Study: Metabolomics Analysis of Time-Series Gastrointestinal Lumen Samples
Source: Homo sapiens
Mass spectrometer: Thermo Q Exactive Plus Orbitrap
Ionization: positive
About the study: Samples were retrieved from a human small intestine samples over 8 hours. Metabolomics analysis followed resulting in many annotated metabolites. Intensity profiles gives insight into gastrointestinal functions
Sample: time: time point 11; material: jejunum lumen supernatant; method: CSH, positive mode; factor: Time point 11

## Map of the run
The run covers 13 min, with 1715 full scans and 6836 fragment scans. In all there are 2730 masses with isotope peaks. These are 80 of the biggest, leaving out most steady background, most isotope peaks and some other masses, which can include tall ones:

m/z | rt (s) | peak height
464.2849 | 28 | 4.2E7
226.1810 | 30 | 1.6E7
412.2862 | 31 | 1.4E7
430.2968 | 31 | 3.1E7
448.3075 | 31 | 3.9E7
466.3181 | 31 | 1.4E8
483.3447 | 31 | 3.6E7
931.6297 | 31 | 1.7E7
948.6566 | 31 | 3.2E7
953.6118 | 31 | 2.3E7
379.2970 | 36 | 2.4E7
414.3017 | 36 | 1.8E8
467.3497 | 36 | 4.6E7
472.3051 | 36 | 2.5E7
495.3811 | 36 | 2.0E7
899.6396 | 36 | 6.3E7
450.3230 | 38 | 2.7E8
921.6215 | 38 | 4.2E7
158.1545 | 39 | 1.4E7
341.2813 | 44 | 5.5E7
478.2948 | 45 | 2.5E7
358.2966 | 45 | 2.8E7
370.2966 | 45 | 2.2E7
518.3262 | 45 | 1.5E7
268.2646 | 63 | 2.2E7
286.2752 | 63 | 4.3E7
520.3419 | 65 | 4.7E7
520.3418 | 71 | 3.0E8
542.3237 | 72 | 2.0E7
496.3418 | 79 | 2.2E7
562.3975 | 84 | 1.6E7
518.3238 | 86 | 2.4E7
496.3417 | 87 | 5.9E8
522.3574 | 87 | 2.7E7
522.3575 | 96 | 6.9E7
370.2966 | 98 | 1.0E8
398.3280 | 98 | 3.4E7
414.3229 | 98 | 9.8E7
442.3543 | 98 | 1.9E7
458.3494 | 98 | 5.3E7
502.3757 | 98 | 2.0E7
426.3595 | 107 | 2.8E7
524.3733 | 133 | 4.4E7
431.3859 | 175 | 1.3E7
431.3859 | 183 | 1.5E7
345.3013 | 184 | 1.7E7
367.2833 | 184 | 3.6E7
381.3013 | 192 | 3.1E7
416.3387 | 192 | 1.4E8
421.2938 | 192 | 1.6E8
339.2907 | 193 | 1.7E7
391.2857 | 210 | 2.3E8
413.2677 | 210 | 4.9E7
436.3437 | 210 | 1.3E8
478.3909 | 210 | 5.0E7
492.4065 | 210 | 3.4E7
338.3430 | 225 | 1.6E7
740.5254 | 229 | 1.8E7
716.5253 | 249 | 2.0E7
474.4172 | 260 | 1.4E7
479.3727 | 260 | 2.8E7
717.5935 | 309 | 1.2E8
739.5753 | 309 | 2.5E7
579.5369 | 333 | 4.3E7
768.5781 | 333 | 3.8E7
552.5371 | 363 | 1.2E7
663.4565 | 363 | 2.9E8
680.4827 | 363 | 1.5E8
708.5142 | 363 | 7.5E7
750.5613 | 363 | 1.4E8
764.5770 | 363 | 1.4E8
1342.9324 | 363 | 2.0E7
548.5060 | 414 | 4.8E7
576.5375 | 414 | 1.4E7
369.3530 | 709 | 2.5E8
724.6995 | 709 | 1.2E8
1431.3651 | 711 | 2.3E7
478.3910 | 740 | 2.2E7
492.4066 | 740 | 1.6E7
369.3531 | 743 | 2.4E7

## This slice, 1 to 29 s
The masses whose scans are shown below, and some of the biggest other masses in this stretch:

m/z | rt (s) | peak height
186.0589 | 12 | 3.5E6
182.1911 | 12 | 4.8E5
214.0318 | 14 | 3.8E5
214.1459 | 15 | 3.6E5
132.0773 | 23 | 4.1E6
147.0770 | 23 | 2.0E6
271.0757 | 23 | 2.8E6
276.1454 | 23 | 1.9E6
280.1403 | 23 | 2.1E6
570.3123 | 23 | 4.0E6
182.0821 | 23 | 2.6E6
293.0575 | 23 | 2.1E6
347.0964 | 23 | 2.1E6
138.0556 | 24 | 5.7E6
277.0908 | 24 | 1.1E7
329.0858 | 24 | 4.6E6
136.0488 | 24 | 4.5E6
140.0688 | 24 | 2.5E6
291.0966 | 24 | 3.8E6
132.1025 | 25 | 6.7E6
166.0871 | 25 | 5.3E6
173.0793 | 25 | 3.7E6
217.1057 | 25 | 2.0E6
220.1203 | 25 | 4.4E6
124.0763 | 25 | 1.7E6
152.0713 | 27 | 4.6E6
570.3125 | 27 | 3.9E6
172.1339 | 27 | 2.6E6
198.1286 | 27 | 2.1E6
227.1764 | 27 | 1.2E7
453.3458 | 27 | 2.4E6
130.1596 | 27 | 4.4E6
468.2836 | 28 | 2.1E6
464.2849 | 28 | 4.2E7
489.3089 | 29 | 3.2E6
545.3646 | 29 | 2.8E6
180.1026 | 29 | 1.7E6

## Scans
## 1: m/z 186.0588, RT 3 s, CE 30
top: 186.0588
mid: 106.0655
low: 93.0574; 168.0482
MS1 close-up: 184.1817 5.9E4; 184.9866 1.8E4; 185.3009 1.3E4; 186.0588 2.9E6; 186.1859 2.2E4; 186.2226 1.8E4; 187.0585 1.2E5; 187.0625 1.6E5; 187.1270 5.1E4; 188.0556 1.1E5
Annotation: Best ion formula, uncertain: C8H12NO2S+. The call may need more than this one scan. (p = 0.73).
Annotated peaks:
m/z 93.0574 C6H7N+•
m/z 106.0655 C7H8N+
m/z 168.0482 C8H10NOS+
m/z 186.0588 C8H12NO2S+ (precursor)

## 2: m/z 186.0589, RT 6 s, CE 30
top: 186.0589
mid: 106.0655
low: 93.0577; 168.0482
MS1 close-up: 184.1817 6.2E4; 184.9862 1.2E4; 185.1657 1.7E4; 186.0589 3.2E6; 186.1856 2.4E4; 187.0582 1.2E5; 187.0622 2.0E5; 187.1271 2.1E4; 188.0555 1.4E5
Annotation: Best ion formula, uncertain: C8H12NO2S+. The call may need more than this one scan. (p = 0.74).
Annotated peaks:
m/z 93.0577 C6H7N+•
m/z 106.0655 C7H8N+
m/z 168.0482 C8H10NOS+
m/z 186.0589 C8H12NO2S+ (precursor)

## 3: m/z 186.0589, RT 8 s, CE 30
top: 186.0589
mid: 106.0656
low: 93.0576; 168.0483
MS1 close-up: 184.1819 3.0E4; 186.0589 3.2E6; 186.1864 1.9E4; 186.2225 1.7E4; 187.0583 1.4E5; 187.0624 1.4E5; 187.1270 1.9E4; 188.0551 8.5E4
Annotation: Best ion formula, uncertain: C8H12NO2S+. The call may need more than this one scan. (p = 0.83).
Annotated peaks:
m/z 93.0576 C6H7N+•
m/z 106.0656 C7H8N+
m/z 168.0483 C8H10NOS+
m/z 186.0589 C8H12NO2S+ (precursor)

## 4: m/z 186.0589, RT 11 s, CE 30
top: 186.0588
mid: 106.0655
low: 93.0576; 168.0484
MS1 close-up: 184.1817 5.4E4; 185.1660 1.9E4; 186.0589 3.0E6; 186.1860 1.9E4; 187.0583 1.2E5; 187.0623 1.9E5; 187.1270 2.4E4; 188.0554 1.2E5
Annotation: Best ion formula, uncertain: C8H12NO2S+. The call may need more than this one scan. (p = 0.81).
Annotated peaks:
m/z 93.0576 C6H7N+•
m/z 106.0655 C7H8N+
m/z 168.0484 C8H10NOS+
m/z 186.0588 C8H12NO2S+ (precursor)

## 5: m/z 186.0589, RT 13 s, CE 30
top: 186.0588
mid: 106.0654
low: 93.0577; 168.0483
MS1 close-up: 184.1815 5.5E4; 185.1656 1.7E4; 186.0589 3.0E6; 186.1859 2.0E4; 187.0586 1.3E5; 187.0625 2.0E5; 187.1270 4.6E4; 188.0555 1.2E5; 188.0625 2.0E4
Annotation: Best ion formula, uncertain: C8H12NO2S+. The call may need more than this one scan. (p = 0.73).
Annotated peaks:
m/z 93.0577 C6H7N+•
m/z 106.0654 C7H8N+
m/z 168.0483 C8H10NOS+
m/z 186.0588 C8H12NO2S+ (precursor)

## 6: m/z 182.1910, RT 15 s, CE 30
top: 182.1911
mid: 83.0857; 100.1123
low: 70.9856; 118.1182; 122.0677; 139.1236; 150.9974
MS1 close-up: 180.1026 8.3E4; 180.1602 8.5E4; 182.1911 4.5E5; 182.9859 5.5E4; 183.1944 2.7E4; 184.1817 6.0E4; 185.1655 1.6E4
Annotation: Composition C12H24N+; not identified further. This scan alone may not settle the call. (p = 0.98).
Annotated peaks:
m/z 83.0857 C6H11+
m/z 100.1123 C6H14N+
m/z 182.1911 C12H24N+ (precursor)

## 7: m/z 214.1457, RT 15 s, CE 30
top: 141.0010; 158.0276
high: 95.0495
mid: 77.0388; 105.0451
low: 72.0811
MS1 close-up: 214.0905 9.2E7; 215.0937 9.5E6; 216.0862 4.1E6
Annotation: Small ions: 95.0495 C6H7O+. The spectrum may be mixed.

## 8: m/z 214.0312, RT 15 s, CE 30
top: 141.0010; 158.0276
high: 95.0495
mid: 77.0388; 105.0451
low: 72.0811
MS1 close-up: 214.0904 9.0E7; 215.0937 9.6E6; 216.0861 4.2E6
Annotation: Unassigned. The spectrum may be mixed.

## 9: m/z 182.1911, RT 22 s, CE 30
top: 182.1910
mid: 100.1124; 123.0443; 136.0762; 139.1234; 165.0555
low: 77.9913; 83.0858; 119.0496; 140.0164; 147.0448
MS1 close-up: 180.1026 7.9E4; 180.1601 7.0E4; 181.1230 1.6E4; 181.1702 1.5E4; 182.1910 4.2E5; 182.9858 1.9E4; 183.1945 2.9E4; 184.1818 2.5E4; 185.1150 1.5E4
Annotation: Composition C12H24N+; not identified further.

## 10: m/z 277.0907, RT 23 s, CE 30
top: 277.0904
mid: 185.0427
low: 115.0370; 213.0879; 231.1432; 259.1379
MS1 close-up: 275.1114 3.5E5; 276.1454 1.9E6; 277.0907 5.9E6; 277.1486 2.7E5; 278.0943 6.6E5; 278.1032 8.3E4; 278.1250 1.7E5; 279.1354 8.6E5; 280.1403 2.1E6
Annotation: Ion C9H18NaO8+, likely [M+Na]+ of C9H18O8; structure open. (p = 0.94).
Ranked candidates for C9H18O8 [M+Na]+:
OCC(O)COC1OC(CO)C(O)C(O)C1O: 39%
2-(alpha-galactosyl)glycerol, OCC(CO)OC1OC(CO)C(O)C(O)C1O: 31%
not listed: 30%
Annotated peaks:
m/z 115.0370 C3H8NaO3+
m/z 185.0427 C6H10NaO5+
m/z 277.0904 C9H18NaO8+ (precursor)

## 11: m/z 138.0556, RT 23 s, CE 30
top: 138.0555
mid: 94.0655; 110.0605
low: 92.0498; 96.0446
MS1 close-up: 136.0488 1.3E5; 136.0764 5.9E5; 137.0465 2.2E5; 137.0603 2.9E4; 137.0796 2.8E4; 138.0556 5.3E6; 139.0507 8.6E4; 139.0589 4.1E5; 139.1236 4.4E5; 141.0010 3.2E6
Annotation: Composition C7H8NO2+; not identified further. (p = 1.00).
Annotated peaks:
m/z 92.0498 C6H6N+
m/z 94.0655 C6H8N+
m/z 96.0446 C5H6NO+
m/z 110.0605 C6H8NO+
m/z 138.0555 C7H8NO2+ (precursor)

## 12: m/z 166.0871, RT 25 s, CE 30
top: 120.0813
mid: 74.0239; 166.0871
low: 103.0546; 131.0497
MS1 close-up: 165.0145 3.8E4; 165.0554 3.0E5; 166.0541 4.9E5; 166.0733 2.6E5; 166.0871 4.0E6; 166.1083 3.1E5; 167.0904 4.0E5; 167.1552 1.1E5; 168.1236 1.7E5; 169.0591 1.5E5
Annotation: [M+H]+ of Phenylalanine (C9H11NO2); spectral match. NC(Cc1ccccc1)C(=O)O Isomers are not excluded.
Annotated peaks:
m/z 103.0546 C8H7+
m/z 120.0813 C8H10N+
m/z 131.0497 C9H7O+
m/z 166.0871 C9H12NO2+ (precursor)

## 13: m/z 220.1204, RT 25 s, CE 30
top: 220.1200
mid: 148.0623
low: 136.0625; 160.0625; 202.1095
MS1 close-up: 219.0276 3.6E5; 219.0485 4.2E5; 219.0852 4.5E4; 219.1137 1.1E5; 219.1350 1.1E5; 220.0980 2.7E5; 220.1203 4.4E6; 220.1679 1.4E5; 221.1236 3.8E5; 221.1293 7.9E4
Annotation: [M+H]+ of C10H13N5O; best candidate, uncertain: Zeatin, CC(=CCNc1nc[nH]c2ncnc1-2)CO. (p = 0.55).
Ranked candidates for C10H13N5O [M+H]+:
Zeatin, CC(=CCNc1nc[nH]c2ncnc1-2)CO: 55%
3-ethyl-1-(7H-purin-6-yl)azetidin-3-ol, CCC1(O)CN(c2ncnc3nc[nH]c23)C1: 8%
1-(7H-purin-6-yl)piperidin-4-ol, OC1CCN(c2ncnc3nc[nH]c23)CC1: 5%
not listed: 32%
Annotated peaks:
m/z 136.0625 C5H6N5+
m/z 148.0623 C6H6N5+
m/z 160.0625 C7H6N5+
m/z 202.1095 C10H12N5+
m/z 220.1200 C10H14N5O+ (precursor)

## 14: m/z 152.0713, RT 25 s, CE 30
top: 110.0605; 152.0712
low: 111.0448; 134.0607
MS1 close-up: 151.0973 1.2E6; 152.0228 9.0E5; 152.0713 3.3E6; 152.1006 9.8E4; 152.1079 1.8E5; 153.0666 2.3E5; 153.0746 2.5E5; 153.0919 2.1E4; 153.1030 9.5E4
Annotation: Composition C8H10NO2+; not identified further. (p = 1.00).
Annotated peaks:
m/z 110.0605 C6H8NO+
m/z 152.0712 C8H10NO2+ (precursor)

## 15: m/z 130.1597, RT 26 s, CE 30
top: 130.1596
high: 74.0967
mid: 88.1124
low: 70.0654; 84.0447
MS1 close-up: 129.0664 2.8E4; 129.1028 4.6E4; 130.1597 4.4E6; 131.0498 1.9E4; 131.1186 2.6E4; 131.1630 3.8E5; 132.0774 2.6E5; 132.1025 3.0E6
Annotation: Composition C8H20N+; not identified further. (p = 1.00).
Annotated peaks:
m/z 74.0967 C4H12N+
m/z 88.1124 C5H14N+
m/z 130.1596 C8H20N+ (precursor)

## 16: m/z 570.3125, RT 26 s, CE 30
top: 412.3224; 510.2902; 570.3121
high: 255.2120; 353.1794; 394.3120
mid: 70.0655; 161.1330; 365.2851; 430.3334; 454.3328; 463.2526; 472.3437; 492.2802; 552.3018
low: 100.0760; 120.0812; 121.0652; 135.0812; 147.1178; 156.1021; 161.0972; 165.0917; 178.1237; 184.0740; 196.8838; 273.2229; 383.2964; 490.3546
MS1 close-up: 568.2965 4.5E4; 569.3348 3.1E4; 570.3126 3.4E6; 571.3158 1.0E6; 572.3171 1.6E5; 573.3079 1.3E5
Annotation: Ion C29H48NO8S+, likely [M+H]+ of C29H47NO8S; structure open. (p = 0.96).
Annotated peaks:
m/z 70.0655 C4H8N+
m/z 121.0652 C8H9O+
m/z 161.1330 C12H17+
m/z 165.0917 C10H13O2+
m/z 255.2120 C19H27+
m/z 273.2229 C19H29O+
m/z 353.1794 C19H29O4S+
m/z 365.2851 C26H37O+
m/z 383.2964 C26H39O2+
m/z 394.3120 C27H40NO+
m/z 412.3224 C27H42NO2+
m/z 430.3334 C27H44NO3+
m/z 463.2526 C26H39O5S+
m/z 472.3437 C29H46NO4+
m/z 490.3546 C29H48NO5+
m/z 492.2802 C27H42NO5S+
m/z 510.2902 C27H44NO6S+
m/z 552.3018 C29H46NO7S+
m/z 570.3121 C29H48NO8S+ (precursor)

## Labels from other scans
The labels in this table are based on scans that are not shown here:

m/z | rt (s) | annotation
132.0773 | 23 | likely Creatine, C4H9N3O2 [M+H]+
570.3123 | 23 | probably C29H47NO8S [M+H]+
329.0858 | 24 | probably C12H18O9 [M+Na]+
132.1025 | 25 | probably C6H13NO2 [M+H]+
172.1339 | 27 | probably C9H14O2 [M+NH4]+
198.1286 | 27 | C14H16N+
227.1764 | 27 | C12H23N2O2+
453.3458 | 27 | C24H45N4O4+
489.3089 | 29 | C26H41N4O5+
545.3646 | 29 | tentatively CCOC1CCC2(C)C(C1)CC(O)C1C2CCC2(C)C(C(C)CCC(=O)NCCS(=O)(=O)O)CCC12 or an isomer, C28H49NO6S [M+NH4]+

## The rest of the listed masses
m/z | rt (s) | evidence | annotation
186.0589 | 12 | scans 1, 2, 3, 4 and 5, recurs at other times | tentatively C8H12NO2S+ (perhaps background, or a peak's tail)
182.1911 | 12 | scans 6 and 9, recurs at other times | probably C12H24N+ (perhaps background, or a peak's tail)
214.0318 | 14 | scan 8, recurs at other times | no label (perhaps background, or a peak's tail)
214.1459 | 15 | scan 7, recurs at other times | no label (perhaps background, or a peak's tail)
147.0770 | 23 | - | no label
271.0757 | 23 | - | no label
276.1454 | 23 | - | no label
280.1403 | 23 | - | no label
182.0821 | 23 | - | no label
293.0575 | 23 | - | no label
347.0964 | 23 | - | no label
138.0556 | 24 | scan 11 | C7H8NO2+
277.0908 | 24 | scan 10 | probably C9H18O8 [M+Na]+
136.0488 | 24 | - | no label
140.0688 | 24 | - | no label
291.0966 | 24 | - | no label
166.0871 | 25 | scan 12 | putatively Phenylalanine, C9H11NO2 [M+H]+
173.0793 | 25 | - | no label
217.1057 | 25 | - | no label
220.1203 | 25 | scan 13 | tentatively Zeatin, C10H13N5O [M+H]+
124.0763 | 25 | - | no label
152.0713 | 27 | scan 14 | C8H10NO2+
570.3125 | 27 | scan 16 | probably C29H47NO8S [M+H]+
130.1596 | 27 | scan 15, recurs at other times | C8H20N+ (perhaps background, or a peak's tail)
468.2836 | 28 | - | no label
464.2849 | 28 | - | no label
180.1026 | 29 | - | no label